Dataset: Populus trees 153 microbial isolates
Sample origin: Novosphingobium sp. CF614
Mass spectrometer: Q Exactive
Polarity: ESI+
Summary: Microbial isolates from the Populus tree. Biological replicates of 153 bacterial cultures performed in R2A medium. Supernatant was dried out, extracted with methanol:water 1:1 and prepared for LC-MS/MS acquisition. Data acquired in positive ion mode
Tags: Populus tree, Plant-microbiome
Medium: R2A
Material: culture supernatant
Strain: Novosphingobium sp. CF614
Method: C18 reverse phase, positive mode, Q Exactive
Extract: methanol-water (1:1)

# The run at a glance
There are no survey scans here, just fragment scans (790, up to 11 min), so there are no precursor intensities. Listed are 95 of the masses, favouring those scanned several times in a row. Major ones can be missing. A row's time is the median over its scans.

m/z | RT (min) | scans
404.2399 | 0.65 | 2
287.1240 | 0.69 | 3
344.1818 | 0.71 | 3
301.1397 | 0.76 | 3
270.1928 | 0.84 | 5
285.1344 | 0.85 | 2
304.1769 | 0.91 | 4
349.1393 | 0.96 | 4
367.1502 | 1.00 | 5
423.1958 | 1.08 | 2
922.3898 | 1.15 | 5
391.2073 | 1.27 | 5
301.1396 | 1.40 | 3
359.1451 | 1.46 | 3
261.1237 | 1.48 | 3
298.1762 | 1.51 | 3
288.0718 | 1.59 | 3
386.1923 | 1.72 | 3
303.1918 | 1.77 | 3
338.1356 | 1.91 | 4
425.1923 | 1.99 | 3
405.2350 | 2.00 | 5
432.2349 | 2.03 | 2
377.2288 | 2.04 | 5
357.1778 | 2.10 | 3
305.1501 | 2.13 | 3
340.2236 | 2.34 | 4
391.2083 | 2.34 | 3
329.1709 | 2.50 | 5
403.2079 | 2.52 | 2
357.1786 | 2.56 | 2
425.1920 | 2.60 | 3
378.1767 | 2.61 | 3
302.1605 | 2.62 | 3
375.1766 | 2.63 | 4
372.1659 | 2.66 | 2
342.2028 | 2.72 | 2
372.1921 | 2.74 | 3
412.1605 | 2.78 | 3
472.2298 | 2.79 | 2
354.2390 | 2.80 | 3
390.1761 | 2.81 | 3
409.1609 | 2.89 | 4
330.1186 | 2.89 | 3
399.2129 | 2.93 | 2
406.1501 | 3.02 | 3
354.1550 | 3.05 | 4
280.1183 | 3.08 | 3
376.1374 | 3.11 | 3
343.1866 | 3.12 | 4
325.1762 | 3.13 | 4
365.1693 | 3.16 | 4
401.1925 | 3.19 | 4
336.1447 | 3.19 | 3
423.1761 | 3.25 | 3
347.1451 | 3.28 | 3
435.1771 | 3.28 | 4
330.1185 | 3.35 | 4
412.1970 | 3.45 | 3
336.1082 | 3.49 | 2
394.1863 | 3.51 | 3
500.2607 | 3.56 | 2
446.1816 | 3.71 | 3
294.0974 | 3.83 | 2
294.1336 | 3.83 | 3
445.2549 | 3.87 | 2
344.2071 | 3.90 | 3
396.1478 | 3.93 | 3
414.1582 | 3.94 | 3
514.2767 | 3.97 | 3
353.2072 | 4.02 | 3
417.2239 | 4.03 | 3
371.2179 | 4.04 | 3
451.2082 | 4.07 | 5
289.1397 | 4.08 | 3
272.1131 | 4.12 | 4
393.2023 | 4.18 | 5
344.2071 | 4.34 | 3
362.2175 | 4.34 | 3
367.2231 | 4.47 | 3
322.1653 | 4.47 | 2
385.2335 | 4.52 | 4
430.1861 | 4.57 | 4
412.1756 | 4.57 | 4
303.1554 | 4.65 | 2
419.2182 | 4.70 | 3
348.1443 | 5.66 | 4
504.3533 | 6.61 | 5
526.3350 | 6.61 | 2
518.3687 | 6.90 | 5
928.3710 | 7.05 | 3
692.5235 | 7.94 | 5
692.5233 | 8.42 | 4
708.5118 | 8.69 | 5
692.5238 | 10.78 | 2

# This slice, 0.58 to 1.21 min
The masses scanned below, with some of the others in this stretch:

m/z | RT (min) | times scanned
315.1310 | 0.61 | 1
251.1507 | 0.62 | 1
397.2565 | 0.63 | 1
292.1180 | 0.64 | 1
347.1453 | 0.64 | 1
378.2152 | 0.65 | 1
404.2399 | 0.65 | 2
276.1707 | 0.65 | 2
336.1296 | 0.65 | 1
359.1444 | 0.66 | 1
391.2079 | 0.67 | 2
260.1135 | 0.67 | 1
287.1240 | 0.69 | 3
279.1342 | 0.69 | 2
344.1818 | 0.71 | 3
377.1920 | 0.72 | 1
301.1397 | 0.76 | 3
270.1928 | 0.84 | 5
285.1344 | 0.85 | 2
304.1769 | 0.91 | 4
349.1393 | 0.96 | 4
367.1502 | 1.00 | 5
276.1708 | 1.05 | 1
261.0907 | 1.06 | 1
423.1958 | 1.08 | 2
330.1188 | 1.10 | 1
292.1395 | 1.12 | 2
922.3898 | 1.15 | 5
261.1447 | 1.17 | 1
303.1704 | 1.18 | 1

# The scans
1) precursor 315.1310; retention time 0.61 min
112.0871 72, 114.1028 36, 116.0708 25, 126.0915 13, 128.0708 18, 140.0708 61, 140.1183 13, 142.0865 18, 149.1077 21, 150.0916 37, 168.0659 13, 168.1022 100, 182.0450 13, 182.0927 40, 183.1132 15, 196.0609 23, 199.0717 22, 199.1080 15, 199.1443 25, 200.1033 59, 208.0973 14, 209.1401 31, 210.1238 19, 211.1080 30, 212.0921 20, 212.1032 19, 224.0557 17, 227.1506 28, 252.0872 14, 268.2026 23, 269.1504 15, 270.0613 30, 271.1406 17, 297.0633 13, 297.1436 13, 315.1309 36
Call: Losses from the precursor: CO2 to 271.1406. Fragments with one fitting formula: 150.0916 C9H12NO+, 140.0708 C7H10NO2+, 116.0708 C5H10NO2+, 114.1028 C5H12N3+, 112.0871 C5H10N3+. No formula scored well. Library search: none.

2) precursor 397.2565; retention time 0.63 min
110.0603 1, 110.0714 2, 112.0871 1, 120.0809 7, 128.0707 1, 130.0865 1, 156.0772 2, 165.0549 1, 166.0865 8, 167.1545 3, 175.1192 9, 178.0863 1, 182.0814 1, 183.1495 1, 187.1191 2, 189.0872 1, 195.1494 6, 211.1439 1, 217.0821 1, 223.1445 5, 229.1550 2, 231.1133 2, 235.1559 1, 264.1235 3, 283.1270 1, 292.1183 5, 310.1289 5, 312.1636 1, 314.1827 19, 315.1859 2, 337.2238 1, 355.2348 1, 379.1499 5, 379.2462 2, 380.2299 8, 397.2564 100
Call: Losses from the precursor: NH3 to 380.2299, H2O to 379.2462. Likely formula C18H32N6O4 ([M+H]+, ion C18H33N6O4+).

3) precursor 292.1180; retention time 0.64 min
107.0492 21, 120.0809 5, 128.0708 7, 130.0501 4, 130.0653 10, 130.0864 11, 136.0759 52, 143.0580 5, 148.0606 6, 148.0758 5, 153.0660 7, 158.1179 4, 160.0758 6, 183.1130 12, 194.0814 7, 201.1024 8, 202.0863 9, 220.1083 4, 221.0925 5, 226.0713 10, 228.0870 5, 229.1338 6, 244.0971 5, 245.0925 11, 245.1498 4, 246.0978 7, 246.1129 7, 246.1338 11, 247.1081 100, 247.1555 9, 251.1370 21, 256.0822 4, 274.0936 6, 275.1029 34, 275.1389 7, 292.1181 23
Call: Ion formula probably C15H18NO5+. A better scan would help confirm this.

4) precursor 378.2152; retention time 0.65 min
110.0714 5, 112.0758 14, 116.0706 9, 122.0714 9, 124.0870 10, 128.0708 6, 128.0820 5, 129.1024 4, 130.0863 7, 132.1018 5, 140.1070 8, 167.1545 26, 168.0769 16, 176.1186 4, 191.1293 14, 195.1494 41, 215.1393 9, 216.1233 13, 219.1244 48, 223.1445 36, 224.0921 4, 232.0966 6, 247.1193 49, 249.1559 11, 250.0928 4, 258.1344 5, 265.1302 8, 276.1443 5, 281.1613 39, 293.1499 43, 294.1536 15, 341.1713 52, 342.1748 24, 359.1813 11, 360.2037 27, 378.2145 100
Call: Losses from the precursor: H2O to 360.2037. Ion formula probably C18H28N5O4+.

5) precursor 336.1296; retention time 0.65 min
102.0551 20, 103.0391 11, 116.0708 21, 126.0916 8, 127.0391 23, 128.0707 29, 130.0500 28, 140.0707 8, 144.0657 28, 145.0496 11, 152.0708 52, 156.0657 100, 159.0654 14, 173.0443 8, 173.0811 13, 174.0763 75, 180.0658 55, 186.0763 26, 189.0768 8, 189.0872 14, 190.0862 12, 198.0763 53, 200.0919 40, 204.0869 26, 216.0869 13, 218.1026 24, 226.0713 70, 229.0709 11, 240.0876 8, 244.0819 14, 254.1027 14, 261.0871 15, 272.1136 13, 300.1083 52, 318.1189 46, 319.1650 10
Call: Losses from the precursor: H2O to 318.1189, 2 H2O to 300.1083, C6H10O5 to 174.0763, C6H12O6 to 156.0657. Fragments: 300.1083 C13H18NO7+, 226.0713 C10H12NO5+, 198.0763 C9H12NO4+, 180.0658 C9H10NO3+, 174.0763 C7H12NO4+, 156.0657 C7H10NO3+. Ion formula probably C13H22NO9+.

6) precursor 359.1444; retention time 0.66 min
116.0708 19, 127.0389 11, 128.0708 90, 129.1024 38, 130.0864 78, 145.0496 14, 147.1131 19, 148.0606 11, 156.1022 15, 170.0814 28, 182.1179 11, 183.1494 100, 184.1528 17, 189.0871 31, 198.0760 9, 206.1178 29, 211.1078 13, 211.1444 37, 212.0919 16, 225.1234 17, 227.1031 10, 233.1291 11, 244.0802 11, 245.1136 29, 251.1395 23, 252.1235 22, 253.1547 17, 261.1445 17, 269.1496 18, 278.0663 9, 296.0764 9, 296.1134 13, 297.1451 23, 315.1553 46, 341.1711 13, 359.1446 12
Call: Losses from the precursor: CO2 to 315.1553. Fragments with one fitting formula: 170.0814 C8H12NO3+, 130.0864 C6H12NO2+, 129.1024 C6H13N2O+, 128.0708 C6H10NO2+, 116.0708 C5H10NO2+. Tentative formulas, best first: C15H23N2O8+, score 0.40. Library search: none.

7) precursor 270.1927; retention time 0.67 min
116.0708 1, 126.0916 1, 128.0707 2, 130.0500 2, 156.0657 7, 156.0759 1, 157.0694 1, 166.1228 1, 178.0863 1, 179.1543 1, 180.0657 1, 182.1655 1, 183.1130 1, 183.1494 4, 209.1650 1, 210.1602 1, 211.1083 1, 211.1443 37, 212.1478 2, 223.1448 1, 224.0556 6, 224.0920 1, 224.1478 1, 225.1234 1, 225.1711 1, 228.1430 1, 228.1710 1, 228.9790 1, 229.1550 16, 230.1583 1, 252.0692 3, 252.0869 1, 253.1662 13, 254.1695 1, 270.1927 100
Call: Losses from the precursor: NH3 to 253.1662. Likely formula C12H23N5O2 ([M+H]+, ion C12H24N5O2+). Class: Carboxylic acids and derivatives. A better scan would help confirm this.
Structure candidates for C12H23N5O2 [M+H]+, most likely first: 0.26 cyclo(L-Leu-Arg), CC(C)CC1NC(=O)C(CCCNC(=N)N)NC1=O; 0.03 CCC(C)C1NC(=O)C(CCCNC(=N)N)NC1=O (in silico); 0.71 none of these

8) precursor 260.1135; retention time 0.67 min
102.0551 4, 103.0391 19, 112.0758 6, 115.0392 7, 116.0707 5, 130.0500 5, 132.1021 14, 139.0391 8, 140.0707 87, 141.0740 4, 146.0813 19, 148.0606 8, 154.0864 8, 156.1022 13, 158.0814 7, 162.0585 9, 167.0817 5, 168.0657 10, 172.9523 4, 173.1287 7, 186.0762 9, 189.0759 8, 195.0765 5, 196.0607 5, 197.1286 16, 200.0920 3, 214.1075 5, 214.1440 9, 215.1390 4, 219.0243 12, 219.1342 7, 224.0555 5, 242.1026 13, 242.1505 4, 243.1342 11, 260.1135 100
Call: Assigned ions: 242.1026 C11H16NO5+, 156.1022 C8H14NO2+, 146.0813 C6H12NO3+, 140.0707 C7H10NO2+, 132.1021 C6H14NO2+, 103.0391 C4H7O3+. Ion formula C11H18NO6+; adduct and structure open. Class: Carboxylic acids and derivatives.

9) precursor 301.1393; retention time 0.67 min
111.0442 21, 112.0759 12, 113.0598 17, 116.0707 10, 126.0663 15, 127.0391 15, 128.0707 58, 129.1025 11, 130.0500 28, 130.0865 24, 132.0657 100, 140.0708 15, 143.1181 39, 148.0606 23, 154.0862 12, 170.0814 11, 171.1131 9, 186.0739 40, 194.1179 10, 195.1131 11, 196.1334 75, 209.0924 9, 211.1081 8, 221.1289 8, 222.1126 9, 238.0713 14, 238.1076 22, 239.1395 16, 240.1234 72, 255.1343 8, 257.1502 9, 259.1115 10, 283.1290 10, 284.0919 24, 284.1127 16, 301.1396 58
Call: Ion formula C13H21N2O6+; adduct and structure open.

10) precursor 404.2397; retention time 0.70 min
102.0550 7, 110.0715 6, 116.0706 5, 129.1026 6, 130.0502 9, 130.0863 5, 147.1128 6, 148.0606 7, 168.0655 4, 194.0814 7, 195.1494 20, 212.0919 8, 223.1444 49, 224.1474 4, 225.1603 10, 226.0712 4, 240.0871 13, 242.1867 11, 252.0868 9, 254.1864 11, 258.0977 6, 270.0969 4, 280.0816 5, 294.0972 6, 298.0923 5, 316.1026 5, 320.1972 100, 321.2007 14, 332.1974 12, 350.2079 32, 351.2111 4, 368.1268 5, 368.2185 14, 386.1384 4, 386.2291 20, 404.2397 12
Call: Fragment formulas: 386.2291 C18H32N3O6+, 368.2185 C18H30N3O5+, 350.2079 C18H28N3O4+, 320.1972 C17H26N3O3+, 223.1444 C12H19N2O2+, 195.1494 C11H19N2O+. Likely formula C18H33N3O7 ([M+H]+, ion C18H34N3O7+).

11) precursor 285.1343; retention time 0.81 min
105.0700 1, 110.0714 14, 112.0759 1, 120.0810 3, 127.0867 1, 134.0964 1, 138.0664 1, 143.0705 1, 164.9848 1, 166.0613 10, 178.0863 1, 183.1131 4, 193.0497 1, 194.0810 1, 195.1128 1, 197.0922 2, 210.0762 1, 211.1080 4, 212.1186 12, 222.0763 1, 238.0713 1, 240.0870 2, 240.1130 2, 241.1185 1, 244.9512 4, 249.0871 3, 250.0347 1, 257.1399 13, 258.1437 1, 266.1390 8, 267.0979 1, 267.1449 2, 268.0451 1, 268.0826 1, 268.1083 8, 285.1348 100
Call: Losses from the precursor: NH3 to 268.1083, CO to 257.1399, CH3NO to 240.1130. Ion formula probably C15H17N4O2+.
Structure candidates for C15H16N4O2 [M+H]+, most likely first: 0.34 CYCLO(-HIS-PHE), O=C1NC(Cc2cnc[nH]2)C(=O)NC1Cc1ccccc1; 0.66 none of these

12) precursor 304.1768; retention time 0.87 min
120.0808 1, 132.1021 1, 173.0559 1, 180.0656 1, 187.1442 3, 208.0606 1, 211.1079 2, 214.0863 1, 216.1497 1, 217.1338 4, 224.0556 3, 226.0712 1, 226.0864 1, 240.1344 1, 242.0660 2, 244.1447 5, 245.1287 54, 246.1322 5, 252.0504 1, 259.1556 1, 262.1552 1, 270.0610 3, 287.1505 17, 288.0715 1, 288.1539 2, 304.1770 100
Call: Losses from the precursor: NH3 to 287.1505. Peaks explained: 287.1505 C15H19N4O2+, 245.1287 C14H17N2O2+. [M+H]+ of C15H21N5O2; a weak lead is N=C(N)NCCCC1NC(=O)C(Cc2ccccc2)NC1=O or something close to it. Class: Carboxylic acids and derivatives.

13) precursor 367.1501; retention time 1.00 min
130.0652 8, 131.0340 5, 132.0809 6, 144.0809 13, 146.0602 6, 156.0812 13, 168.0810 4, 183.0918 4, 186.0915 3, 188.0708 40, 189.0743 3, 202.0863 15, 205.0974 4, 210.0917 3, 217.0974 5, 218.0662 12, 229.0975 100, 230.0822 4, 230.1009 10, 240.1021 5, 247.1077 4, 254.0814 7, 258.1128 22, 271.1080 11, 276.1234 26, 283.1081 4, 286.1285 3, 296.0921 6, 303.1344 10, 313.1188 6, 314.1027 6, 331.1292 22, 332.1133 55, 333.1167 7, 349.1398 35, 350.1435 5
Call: Losses from the precursor: H2O to 349.1398, H2O + NH3 to 332.1133, 2 H2O to 331.1292. Likely 1-beta-D-Glucopyranosyl-L-tryptophan, NC(Cc1cn(C2OC(CO)C(O)C(O)C2O)c2ccccc12)C(=O)O or a close isomer (C17H22N2O7, [M+H]+).

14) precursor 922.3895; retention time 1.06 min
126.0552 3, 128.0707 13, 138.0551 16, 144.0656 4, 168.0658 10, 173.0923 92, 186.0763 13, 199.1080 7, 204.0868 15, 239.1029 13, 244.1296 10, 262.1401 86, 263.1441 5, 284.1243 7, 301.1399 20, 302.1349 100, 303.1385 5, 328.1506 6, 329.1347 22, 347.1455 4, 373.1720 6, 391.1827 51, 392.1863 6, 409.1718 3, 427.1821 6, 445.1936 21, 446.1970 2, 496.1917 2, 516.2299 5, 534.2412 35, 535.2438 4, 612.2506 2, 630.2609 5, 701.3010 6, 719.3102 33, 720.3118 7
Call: C37H59N7O20, [M+H]+: (NAG)(anNAM)-AemA or an isomer (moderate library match). CC(=O)NC1C(OC2C3COC(O3)C(NC(C)=O)C2OC(C)C(=O)NC(C)C(=O)NC(CCC(=O)NC(CCCC(N)C(=O)O)C(=O)NC(C)C(=O)O)C(=O)O)OC(CO)C(O)C1O. (Carboxylic acids and derivatives)

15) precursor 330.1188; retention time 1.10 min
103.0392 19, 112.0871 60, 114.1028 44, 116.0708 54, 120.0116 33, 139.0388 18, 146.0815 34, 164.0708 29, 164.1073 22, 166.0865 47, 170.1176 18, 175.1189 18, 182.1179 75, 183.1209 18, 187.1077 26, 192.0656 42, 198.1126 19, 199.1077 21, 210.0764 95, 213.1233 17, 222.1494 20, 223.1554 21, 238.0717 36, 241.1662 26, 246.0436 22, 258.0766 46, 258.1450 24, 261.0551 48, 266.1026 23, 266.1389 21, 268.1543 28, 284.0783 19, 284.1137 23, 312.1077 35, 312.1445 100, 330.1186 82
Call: Losses from the precursor: H2O to 312.1077, CH2O2 to 284.1137, C2H6O to 284.0783, CH2O2 + H2O to 266.1026. Assigned ions: 210.0764 C10H12NO4+, 182.1179 C10H16NO2+, 166.0865 C9H12NO2+, 116.0708 C5H10NO2+. Ion formula probably C14H20NO8+.
Structure candidates for C14H19NO8 [M+H]+, most likely first: 0.18 COC(=O)CC1OC2OC(C)=NC2C(OC(C)=O)C1OC(C)=O; 0.82 none of these

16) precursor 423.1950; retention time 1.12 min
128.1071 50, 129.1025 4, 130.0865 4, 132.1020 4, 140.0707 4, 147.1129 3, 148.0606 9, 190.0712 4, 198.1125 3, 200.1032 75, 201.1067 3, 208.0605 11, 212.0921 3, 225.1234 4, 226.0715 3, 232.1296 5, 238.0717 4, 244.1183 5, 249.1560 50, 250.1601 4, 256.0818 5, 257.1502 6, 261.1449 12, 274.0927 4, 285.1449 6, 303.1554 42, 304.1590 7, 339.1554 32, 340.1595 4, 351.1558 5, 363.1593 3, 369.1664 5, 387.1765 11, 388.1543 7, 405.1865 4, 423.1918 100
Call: Fragments with one fitting formula: 148.0606 C5H10NO4+, 132.1020 C6H14NO2+, 130.0865 C6H12NO2+, 129.1025 C6H13N2O+, 128.1071 C7H14NO+. No formula scored well. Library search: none.

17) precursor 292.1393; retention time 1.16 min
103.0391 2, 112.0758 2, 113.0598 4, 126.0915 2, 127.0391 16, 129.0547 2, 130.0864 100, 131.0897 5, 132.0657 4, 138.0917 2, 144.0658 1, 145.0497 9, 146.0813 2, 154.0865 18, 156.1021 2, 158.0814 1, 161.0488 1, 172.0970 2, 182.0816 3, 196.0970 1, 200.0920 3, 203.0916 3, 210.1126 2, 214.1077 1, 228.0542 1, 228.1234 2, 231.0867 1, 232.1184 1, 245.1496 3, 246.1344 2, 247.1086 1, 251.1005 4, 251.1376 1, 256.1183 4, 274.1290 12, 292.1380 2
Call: Assigned ions: 154.0865 C8H12NO2+, 130.0864 C6H12NO2+, 127.0391 C6H7O3+. Likely formula C12H21NO7 ([M+H]+, ion C12H22NO7+).

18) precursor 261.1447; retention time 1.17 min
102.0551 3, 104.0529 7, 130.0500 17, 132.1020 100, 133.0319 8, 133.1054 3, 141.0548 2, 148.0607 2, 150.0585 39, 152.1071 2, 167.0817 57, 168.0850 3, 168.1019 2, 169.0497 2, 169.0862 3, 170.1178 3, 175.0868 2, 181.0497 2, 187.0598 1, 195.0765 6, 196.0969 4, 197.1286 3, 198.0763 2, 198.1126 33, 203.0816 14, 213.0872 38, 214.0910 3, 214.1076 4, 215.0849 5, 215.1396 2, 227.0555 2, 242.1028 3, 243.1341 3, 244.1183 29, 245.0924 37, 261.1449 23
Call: Losses from the precursor: NH3 to 244.1183, C5H7NO3 to 132.1020. Peaks explained: 213.0872 C9H13N2O4+, 167.0817 C8H11N2O2+, 132.1020 C6H14NO2+. Likely gamma-Glutamylleucine, CC(C)CC(NC(=O)CCC(N)C(=O)O)C(=O)O or a close isomer (C11H20N2O5, [M+H]+). Class: Carboxylic acids and derivatives.
Structure candidates for C11H20N2O5 [M+H]+, most likely first: 0.28 gamma-Glutamylleucine, CC(C)CC(NC(=O)CCC(N)C(=O)O)C(=O)O; 0.09 gamma-Glu-Ile, CCC(C)C(NC(=O)CCC(N)C(=O)O)C(=O)O; 0.63 none of these

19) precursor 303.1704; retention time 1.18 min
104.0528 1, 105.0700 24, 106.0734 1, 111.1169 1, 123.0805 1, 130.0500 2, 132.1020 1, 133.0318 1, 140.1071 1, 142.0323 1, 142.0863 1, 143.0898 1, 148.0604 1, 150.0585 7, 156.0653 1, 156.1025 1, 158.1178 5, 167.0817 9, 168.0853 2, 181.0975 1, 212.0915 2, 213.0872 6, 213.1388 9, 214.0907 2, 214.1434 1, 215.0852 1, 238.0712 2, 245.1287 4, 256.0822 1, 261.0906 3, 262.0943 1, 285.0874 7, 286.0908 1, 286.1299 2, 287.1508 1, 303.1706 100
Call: Fragments with one fitting formula: 167.0817 C8H11N2O2+, 158.1178 C8H16NO2+, 142.0863 C7H12NO2+, 130.0500 C5H8NO3+, 105.0700 C8H9+. Tentative formulas, best first: C17H23N2O3+, score 0.20. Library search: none.

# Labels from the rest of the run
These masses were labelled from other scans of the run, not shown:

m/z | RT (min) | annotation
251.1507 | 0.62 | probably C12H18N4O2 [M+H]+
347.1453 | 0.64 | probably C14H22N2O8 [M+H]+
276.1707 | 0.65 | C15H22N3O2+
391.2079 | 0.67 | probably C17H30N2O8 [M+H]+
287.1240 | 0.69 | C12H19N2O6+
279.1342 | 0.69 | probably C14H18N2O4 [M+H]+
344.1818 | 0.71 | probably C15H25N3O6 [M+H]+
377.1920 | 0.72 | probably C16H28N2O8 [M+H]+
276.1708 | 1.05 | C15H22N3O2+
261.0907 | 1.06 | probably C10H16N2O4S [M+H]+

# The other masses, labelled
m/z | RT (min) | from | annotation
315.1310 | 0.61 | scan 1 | unassigned
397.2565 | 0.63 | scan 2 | probably C18H32N6O4 [M+H]+
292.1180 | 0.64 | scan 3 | tentatively C15H18NO5+
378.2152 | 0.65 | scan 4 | tentatively C18H28N5O4+
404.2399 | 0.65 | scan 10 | probably C18H33N3O7 [M+H]+
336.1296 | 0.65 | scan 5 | tentatively C13H22NO9+
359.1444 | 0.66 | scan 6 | unassigned
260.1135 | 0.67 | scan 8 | C11H18NO6+
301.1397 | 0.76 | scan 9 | C13H21N2O6+
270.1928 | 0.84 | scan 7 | probably C12H23N5O2 [M+H]+
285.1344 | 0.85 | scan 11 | tentatively C15H17N4O2+
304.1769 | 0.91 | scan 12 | tentatively N=C(N)NCCCC1NC(=O)C(Cc2ccccc2)NC1=O or an isomer, C15H21N5O2 [M+H]+
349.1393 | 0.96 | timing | probably [M+H-H2O]+ of the molecule that gives 367.1502 (likely 1-beta-D-Glucopyranosyl-L-tryptophan or an isomer)
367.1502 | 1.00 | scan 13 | likely 1-beta-D-Glucopyranosyl-L-tryptophan or an isomer, C17H22N2O7 [M+H]+
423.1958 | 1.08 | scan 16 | unassigned
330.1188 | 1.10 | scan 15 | tentatively C14H20NO8+
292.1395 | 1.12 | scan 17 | probably C12H21NO7 [M+H]+
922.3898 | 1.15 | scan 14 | tentatively (NAG)(anNAM)-AemA or an isomer, C37H59N7O20 [M+H]+
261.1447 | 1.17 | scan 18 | likely gamma-Glutamylleucine or an isomer, C11H20N2O5 [M+H]+
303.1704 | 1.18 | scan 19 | unassigned

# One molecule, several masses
- At 1.00 min, 2 masses probably come from one molecule, likely 1-beta-D-Glucopyranosyl-L-tryptophan or an isomer (C17H22N2O7): 367.1502 [M+H]+ and 349.1393 [M+H-H2O]+.